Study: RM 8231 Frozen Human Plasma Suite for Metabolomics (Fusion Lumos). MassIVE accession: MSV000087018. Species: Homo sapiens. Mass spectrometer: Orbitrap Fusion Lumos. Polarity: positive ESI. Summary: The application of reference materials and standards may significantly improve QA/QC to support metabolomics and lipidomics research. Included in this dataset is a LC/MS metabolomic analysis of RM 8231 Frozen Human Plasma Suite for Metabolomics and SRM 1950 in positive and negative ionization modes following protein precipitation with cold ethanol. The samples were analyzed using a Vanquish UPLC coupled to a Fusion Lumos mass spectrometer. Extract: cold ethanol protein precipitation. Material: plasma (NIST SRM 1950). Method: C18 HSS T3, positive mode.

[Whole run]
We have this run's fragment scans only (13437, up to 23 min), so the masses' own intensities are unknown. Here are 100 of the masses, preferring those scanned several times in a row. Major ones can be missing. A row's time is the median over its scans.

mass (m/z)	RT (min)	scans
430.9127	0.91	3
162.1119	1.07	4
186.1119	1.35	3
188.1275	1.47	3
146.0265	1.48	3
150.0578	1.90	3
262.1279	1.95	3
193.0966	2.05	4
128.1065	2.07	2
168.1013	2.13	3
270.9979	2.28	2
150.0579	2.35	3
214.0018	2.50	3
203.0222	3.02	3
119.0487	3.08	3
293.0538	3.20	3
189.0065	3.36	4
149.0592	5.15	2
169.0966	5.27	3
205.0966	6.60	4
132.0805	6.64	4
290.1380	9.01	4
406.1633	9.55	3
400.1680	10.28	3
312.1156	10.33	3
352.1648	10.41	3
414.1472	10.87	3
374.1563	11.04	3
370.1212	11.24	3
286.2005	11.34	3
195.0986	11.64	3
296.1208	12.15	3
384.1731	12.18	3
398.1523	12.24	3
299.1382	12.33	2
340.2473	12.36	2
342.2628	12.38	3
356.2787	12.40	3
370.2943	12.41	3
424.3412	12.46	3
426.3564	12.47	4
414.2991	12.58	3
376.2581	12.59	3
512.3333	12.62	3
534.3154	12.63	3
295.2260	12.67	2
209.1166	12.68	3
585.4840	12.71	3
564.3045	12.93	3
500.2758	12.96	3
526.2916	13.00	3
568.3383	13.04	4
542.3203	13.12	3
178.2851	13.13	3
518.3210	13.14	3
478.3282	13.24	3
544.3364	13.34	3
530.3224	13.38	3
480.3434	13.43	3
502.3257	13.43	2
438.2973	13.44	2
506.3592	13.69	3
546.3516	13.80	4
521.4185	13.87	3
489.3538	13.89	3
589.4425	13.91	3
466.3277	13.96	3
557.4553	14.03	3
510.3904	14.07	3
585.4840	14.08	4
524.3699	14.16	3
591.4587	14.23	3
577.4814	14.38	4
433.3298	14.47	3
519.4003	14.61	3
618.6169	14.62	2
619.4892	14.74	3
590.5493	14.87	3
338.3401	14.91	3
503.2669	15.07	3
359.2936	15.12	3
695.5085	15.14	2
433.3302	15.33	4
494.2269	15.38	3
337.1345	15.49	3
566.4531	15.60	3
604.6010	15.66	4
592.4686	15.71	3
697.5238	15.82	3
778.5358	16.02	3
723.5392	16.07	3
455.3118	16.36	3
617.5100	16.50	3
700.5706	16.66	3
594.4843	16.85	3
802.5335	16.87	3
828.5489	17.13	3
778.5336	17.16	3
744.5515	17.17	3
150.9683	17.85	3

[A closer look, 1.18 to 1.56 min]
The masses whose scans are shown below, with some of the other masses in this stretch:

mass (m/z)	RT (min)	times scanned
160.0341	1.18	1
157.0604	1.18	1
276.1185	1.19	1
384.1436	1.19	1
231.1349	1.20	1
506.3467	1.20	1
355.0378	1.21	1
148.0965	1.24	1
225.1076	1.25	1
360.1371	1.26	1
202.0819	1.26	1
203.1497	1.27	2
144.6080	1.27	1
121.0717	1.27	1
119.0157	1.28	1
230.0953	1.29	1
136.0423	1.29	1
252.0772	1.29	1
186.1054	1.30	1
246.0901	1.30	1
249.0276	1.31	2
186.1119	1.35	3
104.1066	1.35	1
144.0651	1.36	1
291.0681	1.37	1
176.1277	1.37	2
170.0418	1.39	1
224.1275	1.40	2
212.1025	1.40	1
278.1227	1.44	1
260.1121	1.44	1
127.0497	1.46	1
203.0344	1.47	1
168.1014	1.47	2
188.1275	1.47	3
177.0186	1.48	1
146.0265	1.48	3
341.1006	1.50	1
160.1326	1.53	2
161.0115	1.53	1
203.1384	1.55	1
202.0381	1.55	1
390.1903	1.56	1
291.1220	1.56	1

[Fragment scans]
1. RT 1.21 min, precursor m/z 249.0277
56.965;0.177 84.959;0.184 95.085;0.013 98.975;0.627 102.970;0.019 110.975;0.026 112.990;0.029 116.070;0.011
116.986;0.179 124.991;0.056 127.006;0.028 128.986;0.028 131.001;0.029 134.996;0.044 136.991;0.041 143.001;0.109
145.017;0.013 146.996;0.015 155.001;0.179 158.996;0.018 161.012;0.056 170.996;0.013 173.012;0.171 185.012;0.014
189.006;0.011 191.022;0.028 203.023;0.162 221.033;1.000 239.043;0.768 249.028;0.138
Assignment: Probably not a sample metabolite as such: calcium adduct ion, CaC7H13O7+. Confidence 0.95.

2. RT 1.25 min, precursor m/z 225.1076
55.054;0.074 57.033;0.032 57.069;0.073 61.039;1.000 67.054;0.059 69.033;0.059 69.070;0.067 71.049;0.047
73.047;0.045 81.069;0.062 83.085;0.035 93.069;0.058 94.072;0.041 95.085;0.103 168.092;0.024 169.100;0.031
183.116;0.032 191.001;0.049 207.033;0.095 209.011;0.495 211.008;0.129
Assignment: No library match. No formula scored well. Fragments with one fitting formula: 95.085 C7H11+, 81.069 C6H9+, 69.070 C5H9+, 69.033 C4H5O+, 67.054 C5H7+, 57.069 C4H9+, 55.054 C4H7+.

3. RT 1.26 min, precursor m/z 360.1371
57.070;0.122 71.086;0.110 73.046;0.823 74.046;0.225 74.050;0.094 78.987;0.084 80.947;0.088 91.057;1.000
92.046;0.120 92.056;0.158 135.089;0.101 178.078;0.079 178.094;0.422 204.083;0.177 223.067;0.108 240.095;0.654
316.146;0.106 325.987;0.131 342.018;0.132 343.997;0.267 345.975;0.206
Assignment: Ion formula C12H23N3NaO8+; adduct and structure open. Another ion of the same compound would help confirm this.

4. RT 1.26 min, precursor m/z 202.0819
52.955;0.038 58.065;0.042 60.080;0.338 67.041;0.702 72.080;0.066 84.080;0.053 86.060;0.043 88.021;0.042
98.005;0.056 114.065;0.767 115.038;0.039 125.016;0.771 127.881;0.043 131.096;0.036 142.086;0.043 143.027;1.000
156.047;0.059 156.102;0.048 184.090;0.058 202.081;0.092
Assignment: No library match. No formula scored well. Fragments with one fitting formula: 114.065 C4H8N3O+, 84.080 C5H10N+, 72.080 C4H10N+, 60.080 C3H10N+.

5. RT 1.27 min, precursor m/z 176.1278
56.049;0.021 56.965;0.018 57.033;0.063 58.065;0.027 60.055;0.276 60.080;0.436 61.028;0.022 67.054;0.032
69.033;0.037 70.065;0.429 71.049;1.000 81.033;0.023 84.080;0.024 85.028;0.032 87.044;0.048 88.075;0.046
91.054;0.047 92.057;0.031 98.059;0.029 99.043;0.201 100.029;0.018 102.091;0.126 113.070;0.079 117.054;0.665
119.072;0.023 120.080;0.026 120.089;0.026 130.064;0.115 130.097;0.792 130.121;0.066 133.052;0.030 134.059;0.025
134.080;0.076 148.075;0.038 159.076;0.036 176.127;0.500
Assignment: Ion formula C8H18NO3+; adduct and structure open. Confidence 0.94.
Peak formulas, by exact mass:
- m/z 57.033 C3H5O+
- m/z 60.080 C3H10N+
- m/z 70.065 C4H8N+
- m/z 71.049 C4H7O+
- m/z 87.044 C4H7O2+ (loss of C4H11NO)
- m/z 88.075 C4H10NO+ (loss of C4H8O2)
- m/z 91.054 C7H7+
- m/z 99.043 C5H7O2+
- m/z 102.091 C5H12NO+ (loss of C3H6O2)
- m/z 117.054 C5H9O3+ (loss of C3H9N)
- m/z 130.121 C7H16NO+ (loss of CH2O2)
- m/z 134.080 C5H12NO3+ (loss of C3H6)
- m/z 176.127 C8H18NO3+ (precursor)

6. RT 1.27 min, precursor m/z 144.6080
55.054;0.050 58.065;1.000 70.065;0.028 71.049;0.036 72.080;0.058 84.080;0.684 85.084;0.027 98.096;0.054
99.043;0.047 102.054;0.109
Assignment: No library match. No formula scored well.

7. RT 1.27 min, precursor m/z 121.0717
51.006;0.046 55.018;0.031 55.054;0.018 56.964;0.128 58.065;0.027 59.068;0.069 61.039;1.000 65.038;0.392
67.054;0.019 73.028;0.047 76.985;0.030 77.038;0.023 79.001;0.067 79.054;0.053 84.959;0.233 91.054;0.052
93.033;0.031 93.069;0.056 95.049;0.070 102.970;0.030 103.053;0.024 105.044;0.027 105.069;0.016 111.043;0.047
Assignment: Ion formula C2H9N4O2+; adduct and structure open. Confidence 0.96.

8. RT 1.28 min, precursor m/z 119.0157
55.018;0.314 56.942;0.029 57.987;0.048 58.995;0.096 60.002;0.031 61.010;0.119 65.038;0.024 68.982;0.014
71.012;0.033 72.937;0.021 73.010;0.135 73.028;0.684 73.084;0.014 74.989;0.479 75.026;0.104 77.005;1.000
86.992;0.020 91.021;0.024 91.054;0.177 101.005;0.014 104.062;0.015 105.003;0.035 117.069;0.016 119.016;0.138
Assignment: Ion formula C4H7O2S+; adduct and structure open. Another ion of the same compound would help confirm this. Confidence 0.91.
Peak formulas, by exact mass:
- m/z 55.018 C3H3O+ (loss of CH4OS)
- m/z 58.995 C2H3S+ (loss of C2H4O2)
- m/z 61.010 C2H5S+ (loss of C2H2O2)
- m/z 73.010 C3H5S+ (loss of CH2O2)
- m/z 73.028 C3H5O2+ (loss of CH2S)
- m/z 74.989 C2H3OS+ (loss of C2H4O)
- m/z 75.026 C3H7S+ (loss of CO2)
- m/z 77.005 C2H5OS+ (loss of C2H2O)
- m/z 119.016 C4H7O2S+ (precursor)

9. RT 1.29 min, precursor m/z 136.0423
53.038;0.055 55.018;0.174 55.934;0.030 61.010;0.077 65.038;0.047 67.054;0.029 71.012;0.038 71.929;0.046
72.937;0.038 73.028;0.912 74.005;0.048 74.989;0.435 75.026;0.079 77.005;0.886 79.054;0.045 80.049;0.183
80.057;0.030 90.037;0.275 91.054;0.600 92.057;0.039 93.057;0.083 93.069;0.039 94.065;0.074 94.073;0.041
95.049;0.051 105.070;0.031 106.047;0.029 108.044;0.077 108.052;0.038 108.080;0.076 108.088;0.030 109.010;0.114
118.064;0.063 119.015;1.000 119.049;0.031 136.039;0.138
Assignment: [M+H]+ of C4H9NO2S; best candidate, uncertain: Methylcysteine, CSCC(N)C(=O)O. Confidence 0.59. Class: Carboxylic acids and derivatives.
Peak formulas, by exact mass:
- m/z 53.038 C4H5+
- m/z 55.018 C3H3O+
- m/z 61.010 C2H5S+ (loss of C2H5NO2)
- m/z 73.028 C3H5O2+ (loss of CH5NS)
- m/z 74.005 C2H4NS+ (loss of C2H6O2)
- m/z 74.989 C2H3OS+ (loss of C2H7NO)
- m/z 75.026 C3H7S+ (loss of CH3NO2)
- m/z 77.005 C2H5OS+ (loss of C2H5NO)
- m/z 90.037 C3H8NS+ (loss of CH2O2)
- m/z 119.015 C4H7O2S+ (loss of NH3)
Ranked candidates for C4H9NO2S [M+H]+:
- Methylcysteine, CSCC(N)C(=O)O: 59%
- none of these: 41%

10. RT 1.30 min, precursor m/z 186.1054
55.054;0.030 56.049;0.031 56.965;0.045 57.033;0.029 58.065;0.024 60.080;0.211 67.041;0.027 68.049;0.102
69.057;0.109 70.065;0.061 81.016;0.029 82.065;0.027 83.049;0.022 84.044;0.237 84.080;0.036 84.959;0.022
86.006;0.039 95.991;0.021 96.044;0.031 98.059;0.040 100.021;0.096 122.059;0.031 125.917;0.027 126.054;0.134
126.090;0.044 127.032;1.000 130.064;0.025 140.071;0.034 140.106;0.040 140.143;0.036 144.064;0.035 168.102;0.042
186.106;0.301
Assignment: Ion formula C8H16N3S+; adduct and structure open. Possibly formed in the source. Confidence 0.94.
Peak formulas, by exact mass:
- m/z 60.080 C3H10N+
- m/z 68.049 C4H6N+
- m/z 70.065 C4H8N+
- m/z 100.021 C4H6NS+ (loss of C4H10N2)
- m/z 127.032 C5H7N2S+ (loss of C3H9N)
- m/z 186.106 C8H16N3S+ (precursor)

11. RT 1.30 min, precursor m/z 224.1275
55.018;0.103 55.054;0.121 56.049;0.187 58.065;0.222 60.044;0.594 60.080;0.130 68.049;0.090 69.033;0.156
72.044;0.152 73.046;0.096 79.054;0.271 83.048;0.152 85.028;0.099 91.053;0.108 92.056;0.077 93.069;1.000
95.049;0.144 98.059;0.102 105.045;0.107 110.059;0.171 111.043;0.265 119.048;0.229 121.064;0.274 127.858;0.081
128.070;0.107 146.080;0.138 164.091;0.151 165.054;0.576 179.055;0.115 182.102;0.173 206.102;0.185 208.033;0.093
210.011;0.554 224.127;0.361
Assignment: Ion formula C12H18NO3+; adduct and structure open. Confidence 0.97.
Peak formulas, by exact mass:
- m/z 55.018 C3H3O+
- m/z 55.054 C4H7+
- m/z 56.049 C3H6N+
- m/z 58.065 C3H8N+
- m/z 60.044 C2H6NO+
- m/z 60.080 C3H10N+
- m/z 68.049 C4H6N+
- m/z 69.033 C4H5O+
- m/z 72.044 C3H6NO+
- m/z 79.054 C6H7+
- m/z 83.048 C5H7O+
- m/z 85.028 C4H5O2+
- m/z 91.053 C7H7+
- m/z 93.069 C7H9+
- m/z 95.049 C6H7O+
- m/z 98.059 C5H8NO+
- m/z 110.059 C6H8NO+
- m/z 111.043 C6H7O2+
- m/z 119.048 C8H7O+
- m/z 121.064 C8H9O+
- m/z 128.070 C6H10NO2+ (loss of C6H8O)
- m/z 146.080 C6H12NO3+ (loss of C6H6)
- m/z 165.054 C9H9O3+ (loss of C3H9N)
- m/z 224.127 C12H18NO3+ (precursor)

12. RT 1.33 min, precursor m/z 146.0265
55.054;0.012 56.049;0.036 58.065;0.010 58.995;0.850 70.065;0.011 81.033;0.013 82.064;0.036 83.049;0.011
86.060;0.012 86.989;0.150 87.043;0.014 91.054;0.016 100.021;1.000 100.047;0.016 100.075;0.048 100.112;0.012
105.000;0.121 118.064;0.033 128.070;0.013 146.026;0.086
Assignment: Ion formula C5H8NO2S+; adduct and structure open. Confidence 1.00. Class: Carboxylic acids and derivatives. Possibly formed in the source.
Peak formulas, by exact mass:
- m/z 58.995 C2H3S+ (loss of C3H5NO2)
- m/z 86.989 C3H3OS+ (loss of C2H5NO)
- m/z 100.021 C4H6NS+ (loss of CH2O2)
- m/z 105.000 C3H5O2S+ (loss of C2H3N)
- m/z 146.026 C5H8NO2S+ (precursor)

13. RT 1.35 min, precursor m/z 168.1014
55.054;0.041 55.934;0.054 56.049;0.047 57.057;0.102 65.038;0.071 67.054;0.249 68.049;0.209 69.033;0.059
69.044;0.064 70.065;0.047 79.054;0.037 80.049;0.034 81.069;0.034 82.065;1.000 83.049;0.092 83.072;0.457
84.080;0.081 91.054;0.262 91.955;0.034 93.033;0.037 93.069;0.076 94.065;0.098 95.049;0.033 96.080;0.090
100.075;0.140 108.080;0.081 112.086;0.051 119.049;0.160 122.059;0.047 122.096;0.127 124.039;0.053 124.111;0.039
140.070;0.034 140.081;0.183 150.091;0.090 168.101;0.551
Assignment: Ion formula C9H14NO2+; adduct and structure open. Confidence 0.99.
Peak formulas, by exact mass:
- m/z 55.054 C4H7+
- m/z 56.049 C3H6N+
- m/z 65.038 C5H5+
- m/z 67.054 C5H7+
- m/z 68.049 C4H6N+
- m/z 69.033 C4H5O+ (loss of C5H9NO)
- m/z 70.065 C4H8N+ (loss of C5H6O2)
- m/z 82.065 C5H8N+ (loss of C4H6O2)
- m/z 83.049 C5H7O+ (loss of C4H7NO)
- m/z 84.080 C5H10N+ (loss of C4H4O2)
- m/z 91.054 C7H7+ (loss of C2H7NO2)
- m/z 93.069 C7H9+ (loss of C2H5NO2)
- m/z 94.065 C6H8N+ (loss of C3H6O2)
- m/z 96.080 C6H10N+ (loss of C3H4O2)
- m/z 100.075 C5H10NO+ (loss of C4H4O)
- m/z 108.080 C7H10N+ (loss of C2H4O2)
- m/z 119.049 C8H7O+
- m/z 122.059 C7H8NO+ (loss of C2H6O)
- m/z 122.096 C8H12N+ (loss of CH2O2)
- m/z 124.039 C6H6NO2+ (loss of C3H8)
- m/z 150.091 C9H12NO+ (loss of H2O)
- m/z 168.101 C9H14NO2+ (precursor)

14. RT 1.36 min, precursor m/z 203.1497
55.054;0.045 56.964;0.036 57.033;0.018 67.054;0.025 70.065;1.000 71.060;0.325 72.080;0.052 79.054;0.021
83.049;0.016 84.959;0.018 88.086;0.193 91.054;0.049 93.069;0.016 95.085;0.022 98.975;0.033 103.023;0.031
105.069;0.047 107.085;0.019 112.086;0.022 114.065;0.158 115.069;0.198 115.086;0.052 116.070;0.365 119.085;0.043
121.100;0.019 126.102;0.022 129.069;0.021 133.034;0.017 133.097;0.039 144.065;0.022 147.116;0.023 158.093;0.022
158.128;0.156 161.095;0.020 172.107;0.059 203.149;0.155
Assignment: Formula C8H18N4O2, ion [M+H]+. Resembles Symmetric dimethylarginine (CN=C(NC)NCCCC(N)C(=O)O) but not peak for peak; possibly an isomer. Alternative with the same formula: N,N-dimethylarginine (CN(C)C(=N)NCCCC(N)C(=O)O). Belongs to Organic acids and derivatives > Carboxylic acids and derivatives.
Peak formulas, by exact mass:
- m/z 70.065 C4H8N+
- m/z 71.060 C3H7N2+
- m/z 72.080 C4H10N+
- m/z 88.086 C3H10N3+
- m/z 115.086 C5H11N2O+ (loss of C3H8N2O)
- m/z 116.070 C5H10NO2+ (loss of C3H9N3)
- m/z 126.102 C6H12N3+ (loss of C2H7NO2)
- m/z 158.128 C7H16N3O+ (loss of CH3NO)
- m/z 172.107 C7H14N3O2+ (loss of CH5N)
- m/z 203.149 C8H19N4O2+ (precursor)

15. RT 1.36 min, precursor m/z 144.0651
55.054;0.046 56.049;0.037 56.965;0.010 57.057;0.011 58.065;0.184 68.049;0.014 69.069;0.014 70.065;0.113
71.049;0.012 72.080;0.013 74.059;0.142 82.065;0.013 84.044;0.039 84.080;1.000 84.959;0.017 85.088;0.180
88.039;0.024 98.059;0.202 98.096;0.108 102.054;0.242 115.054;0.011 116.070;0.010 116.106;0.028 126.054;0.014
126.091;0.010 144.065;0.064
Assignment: Ion formula C6H10NO3+; adduct and structure open. Confidence 0.99.
Peak formulas, by exact mass:
- m/z 55.054 C4H7+ (loss of C2H3NO3)
- m/z 58.065 C3H8N+ (loss of C3H2O3)
- m/z 70.065 C4H8N+ (loss of C2H2O3)
- m/z 74.059 C3H8NO+ (loss of C3H2O2)
- m/z 98.059 C5H8NO+ (loss of CH2O2)
- m/z 102.054 C4H8NO2+ (loss of C2H2O)
- m/z 144.065 C6H10NO3+ (precursor)

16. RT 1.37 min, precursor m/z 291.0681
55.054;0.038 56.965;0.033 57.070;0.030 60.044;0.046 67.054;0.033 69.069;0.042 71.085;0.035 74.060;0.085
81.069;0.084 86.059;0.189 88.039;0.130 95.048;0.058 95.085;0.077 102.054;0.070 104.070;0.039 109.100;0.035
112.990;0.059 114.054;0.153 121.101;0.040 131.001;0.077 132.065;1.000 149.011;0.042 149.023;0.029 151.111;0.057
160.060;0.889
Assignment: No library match. No formula scored well. Fragments with one fitting formula: 160.060 C6H10NO4+, 132.065 C5H10NO3+, 114.054 C5H8NO2+, 102.054 C4H8NO2+, 95.085 C7H11+, 95.048 C6H7O+, 88.039 C3H6NO2+, 86.059 C4H8NO+, 81.069 C6H9+, 74.060 C3H8NO+.

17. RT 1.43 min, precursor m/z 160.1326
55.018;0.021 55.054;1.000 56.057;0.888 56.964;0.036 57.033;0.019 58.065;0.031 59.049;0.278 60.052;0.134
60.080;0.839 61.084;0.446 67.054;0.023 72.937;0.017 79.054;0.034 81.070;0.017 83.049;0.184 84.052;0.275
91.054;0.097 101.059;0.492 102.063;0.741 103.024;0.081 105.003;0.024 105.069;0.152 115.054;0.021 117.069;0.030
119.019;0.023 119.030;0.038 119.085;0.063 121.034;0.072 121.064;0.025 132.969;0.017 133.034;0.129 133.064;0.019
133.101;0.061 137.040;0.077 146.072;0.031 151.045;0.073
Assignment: Ion formula C8H18NO2+; adduct and structure open. Confidence 0.99.
Peak formulas, by exact mass:
- m/z 55.054 C4H7+
- m/z 59.049 C3H7O+
- m/z 60.080 C3H10N+
- m/z 83.049 C5H7O+
- m/z 101.059 C5H9O2+ (loss of C3H9N)

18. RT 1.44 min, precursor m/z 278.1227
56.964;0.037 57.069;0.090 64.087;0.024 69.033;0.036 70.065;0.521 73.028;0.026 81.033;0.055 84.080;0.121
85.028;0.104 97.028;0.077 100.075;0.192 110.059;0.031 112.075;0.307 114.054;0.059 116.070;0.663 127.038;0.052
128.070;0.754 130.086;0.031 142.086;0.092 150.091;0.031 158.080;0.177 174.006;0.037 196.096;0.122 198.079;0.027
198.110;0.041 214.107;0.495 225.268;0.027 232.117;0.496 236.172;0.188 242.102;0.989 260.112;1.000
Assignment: Likely formula C11H19NO7 ([M+H]+, ion C11H20NO7+). Confidence 1.00. Class: Carboxylic acids and derivatives.
Peak formulas, by exact mass:
- m/z 57.069 C4H9+
- m/z 70.065 C4H8N+
- m/z 81.033 C5H5O+
- m/z 84.080 C5H10N+
- m/z 85.028 C4H5O2+
- m/z 97.028 C5H5O2+
- m/z 100.075 C5H10NO+
- m/z 112.075 C6H10NO+
- m/z 114.054 C5H8NO2+
- m/z 116.070 C5H10NO2+
- m/z 127.038 C6H7O3+
- m/z 128.070 C6H10NO2+
- m/z 142.086 C7H12NO2+
- m/z 158.080 C7H12NO3+
- m/z 196.096 C10H14NO3+
- m/z 214.107 C10H16NO4+ (loss of CH2O2 + H2O)
- m/z 232.117 C10H18NO5+ (loss of CH2O2)
- m/z 242.102 C11H16NO5+ (loss of 2 H2O)
- m/z 260.112 C11H18NO6+ (loss of H2O)
Ranked candidates for C11H19NO7 [M+H]+:
- O=C(O)C1CCCN1CC1(O)OCC(O)C(O)C1O: 9%
- N-(1-Deoxy-1-fructosyl)proline, O=C(O)C1CCCN1CC1(O)OC(CO)C(O)C1O: 7%
- O=C(O)C1CCCN1C1C(O)OC(CO)C(O)C1O: 4%
- O=CC(O)C(O)C(O)C(O)CN1CCCC1C(=O)O (in silico): 3%
- none of these: 77%

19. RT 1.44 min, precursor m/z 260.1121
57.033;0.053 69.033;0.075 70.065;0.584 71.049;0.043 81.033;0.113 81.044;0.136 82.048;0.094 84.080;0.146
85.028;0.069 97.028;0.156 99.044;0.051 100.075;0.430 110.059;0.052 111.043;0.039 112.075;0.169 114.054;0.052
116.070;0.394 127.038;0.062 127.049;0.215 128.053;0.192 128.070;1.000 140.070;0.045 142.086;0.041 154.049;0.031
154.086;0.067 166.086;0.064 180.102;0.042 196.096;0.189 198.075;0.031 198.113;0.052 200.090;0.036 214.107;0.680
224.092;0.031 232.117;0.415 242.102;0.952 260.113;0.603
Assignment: Comes out with scan 18, and the two masses fit one molecule, C11H19NO7, as [M+H]+ there and [M+H-H2O]+ here. That would make the ion C11H18NO6+.
Peak formulas, by exact mass:
- m/z 57.033 C3H5O+
- m/z 69.033 C4H5O+
- m/z 70.065 C4H8N+
- m/z 71.049 C4H7O+
- m/z 81.033 C5H5O+
- m/z 84.080 C5H10N+
- m/z 85.028 C4H5O2+
- m/z 97.028 C5H5O2+
- m/z 99.044 C5H7O2+
- m/z 100.075 C5H10NO+
- m/z 110.059 C6H8NO+
- m/z 112.075 C6H10NO+
- m/z 114.054 C5H8NO2+
- m/z 116.070 C5H10NO2+
- m/z 127.038 C6H7O3+
- m/z 128.070 C6H10NO2+
- m/z 140.070 C7H10NO2+
- m/z 142.086 C7H12NO2+
- m/z 154.086 C8H12NO2+
- m/z 166.086 C9H12NO2+ (loss of C2H6O4)
- m/z 180.102 C10H14NO2+ (loss of CH4O4)
- m/z 196.096 C10H14NO3+ (loss of CH2O2 + H2O)
- m/z 214.107 C10H16NO4+ (loss of CH2O2)
- m/z 232.117 C10H18NO5+ (loss of CO)
- m/z 260.113 C11H18NO6+ (precursor)
Ranked candidates for C11H19NO7 [M+H-H2O]+:
- O=C(CN1CCCC1C(=O)O)C(O)C(O)C(O)CO: 34%
- N-(1-Deoxy-1-fructosyl)proline, O=C(O)C1CCCN1CC1(O)OC(CO)C(O)C1O: 8%
- none of these: 58%

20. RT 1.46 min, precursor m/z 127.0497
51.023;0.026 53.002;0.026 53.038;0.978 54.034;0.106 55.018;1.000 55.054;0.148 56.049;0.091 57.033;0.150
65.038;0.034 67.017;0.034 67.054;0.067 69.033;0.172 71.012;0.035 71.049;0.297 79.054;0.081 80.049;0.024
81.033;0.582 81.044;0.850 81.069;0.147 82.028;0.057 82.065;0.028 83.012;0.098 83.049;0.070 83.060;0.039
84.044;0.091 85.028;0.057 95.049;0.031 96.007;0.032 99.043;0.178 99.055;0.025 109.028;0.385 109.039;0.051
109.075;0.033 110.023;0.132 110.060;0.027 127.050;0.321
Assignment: Ion formula C5H7N2O2+; adduct and structure open. Confidence 0.99.
Peak formulas, by exact mass:
- m/z 53.038 C4H5+ (loss of CH2N2O2)
- m/z 54.034 C3H4N+ (loss of C2H3NO2)
- m/z 55.018 C3H3O+ (loss of C2H4N2O)
- m/z 55.054 C4H7+ (loss of CN2O2)
- m/z 56.049 C3H6N+ (loss of C2HNO2)
- m/z 57.033 C3H5O+ (loss of C2H2N2O)
- m/z 69.033 C4H5O+ (loss of CH2N2O)
- m/z 71.049 C4H7O+ (loss of CN2O)
- m/z 81.044 C4H5N2+ (loss of CH2O2)
- m/z 82.028 C4H4NO+ (loss of CH3NO)
- m/z 83.012 C4H3O2+ (loss of CH4N2)
- m/z 84.044 C4H6NO+ (loss of HNCO)
- m/z 85.028 C4H5O2+ (loss of CH2N2)
- m/z 109.039 C5H5N2O+ (loss of H2O)
- m/z 110.023 C5H4NO2+ (loss of NH3)
- m/z 127.050 C5H7N2O2+ (precursor)

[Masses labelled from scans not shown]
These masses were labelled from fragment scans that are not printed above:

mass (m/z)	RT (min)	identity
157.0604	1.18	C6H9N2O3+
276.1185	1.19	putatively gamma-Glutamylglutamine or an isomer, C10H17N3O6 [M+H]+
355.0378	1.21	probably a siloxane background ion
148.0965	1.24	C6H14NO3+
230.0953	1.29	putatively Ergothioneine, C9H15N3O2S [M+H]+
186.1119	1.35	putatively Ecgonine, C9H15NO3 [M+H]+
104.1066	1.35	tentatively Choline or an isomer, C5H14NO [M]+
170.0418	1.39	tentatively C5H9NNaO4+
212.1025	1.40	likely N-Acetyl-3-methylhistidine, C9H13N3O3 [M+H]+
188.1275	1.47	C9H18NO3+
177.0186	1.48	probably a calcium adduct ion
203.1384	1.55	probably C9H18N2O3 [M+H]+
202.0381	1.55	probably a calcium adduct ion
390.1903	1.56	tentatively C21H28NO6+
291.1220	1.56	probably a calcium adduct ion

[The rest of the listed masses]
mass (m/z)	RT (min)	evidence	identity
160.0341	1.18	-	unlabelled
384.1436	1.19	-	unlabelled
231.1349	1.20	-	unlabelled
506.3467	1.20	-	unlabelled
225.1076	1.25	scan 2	unlabelled
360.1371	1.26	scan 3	probably C12H23N3NaO8+
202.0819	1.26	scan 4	unlabelled
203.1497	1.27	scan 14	tentatively Symmetric dimethylarginine or an isomer, C8H18N4O2 [M+H]+
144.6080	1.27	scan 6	unlabelled
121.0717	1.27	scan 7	C2H9N4O2+
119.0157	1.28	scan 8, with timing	probably [M+H-NH3]+ of the molecule that gives 136.0423 (tentatively Methylcysteine)
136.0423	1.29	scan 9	tentatively Methylcysteine, C4H9NO2S [M+H]+
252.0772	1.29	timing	probably [M+Na]+ of the molecule that gives 230.0953 (putatively Ergothioneine)
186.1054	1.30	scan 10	C8H16N3S+
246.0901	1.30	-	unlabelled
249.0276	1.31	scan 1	probably a calcium adduct ion
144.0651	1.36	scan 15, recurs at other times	C6H10NO3+ (perhaps background, or a peak's tail)
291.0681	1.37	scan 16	unlabelled
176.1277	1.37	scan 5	C8H18NO3+
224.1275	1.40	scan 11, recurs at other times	C12H18NO3+ (perhaps background, or a peak's tail)
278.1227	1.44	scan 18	probably C11H19NO7 [M+H]+
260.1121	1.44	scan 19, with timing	probably [M+H-H2O]+ of the molecule that gives 278.1227 (C11H19NO7)
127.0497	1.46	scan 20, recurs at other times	C5H7N2O2+ (perhaps background, or a peak's tail)
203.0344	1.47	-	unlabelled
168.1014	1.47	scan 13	C9H14NO2+
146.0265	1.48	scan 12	C5H8NO2S+
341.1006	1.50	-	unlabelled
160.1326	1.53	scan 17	C8H18NO2+
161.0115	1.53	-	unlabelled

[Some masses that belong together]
- At 1.29 min, 2 masses probably come from one molecule, putatively Ergothioneine (C9H15N3O2S): 230.0953 [M+H]+ and 252.0772 [M+Na]+.
- At 1.29 min, 2 masses probably come from one molecule, tentatively Methylcysteine (C4H9NO2S): 136.0423 [M+H]+ and 119.0157 [M+H-NH3]+.
- At 1.44 min, 2 masses probably come from one molecule, C11H19NO7: 278.1227 [M+H]+ and 260.1121 [M+H-H2O]+.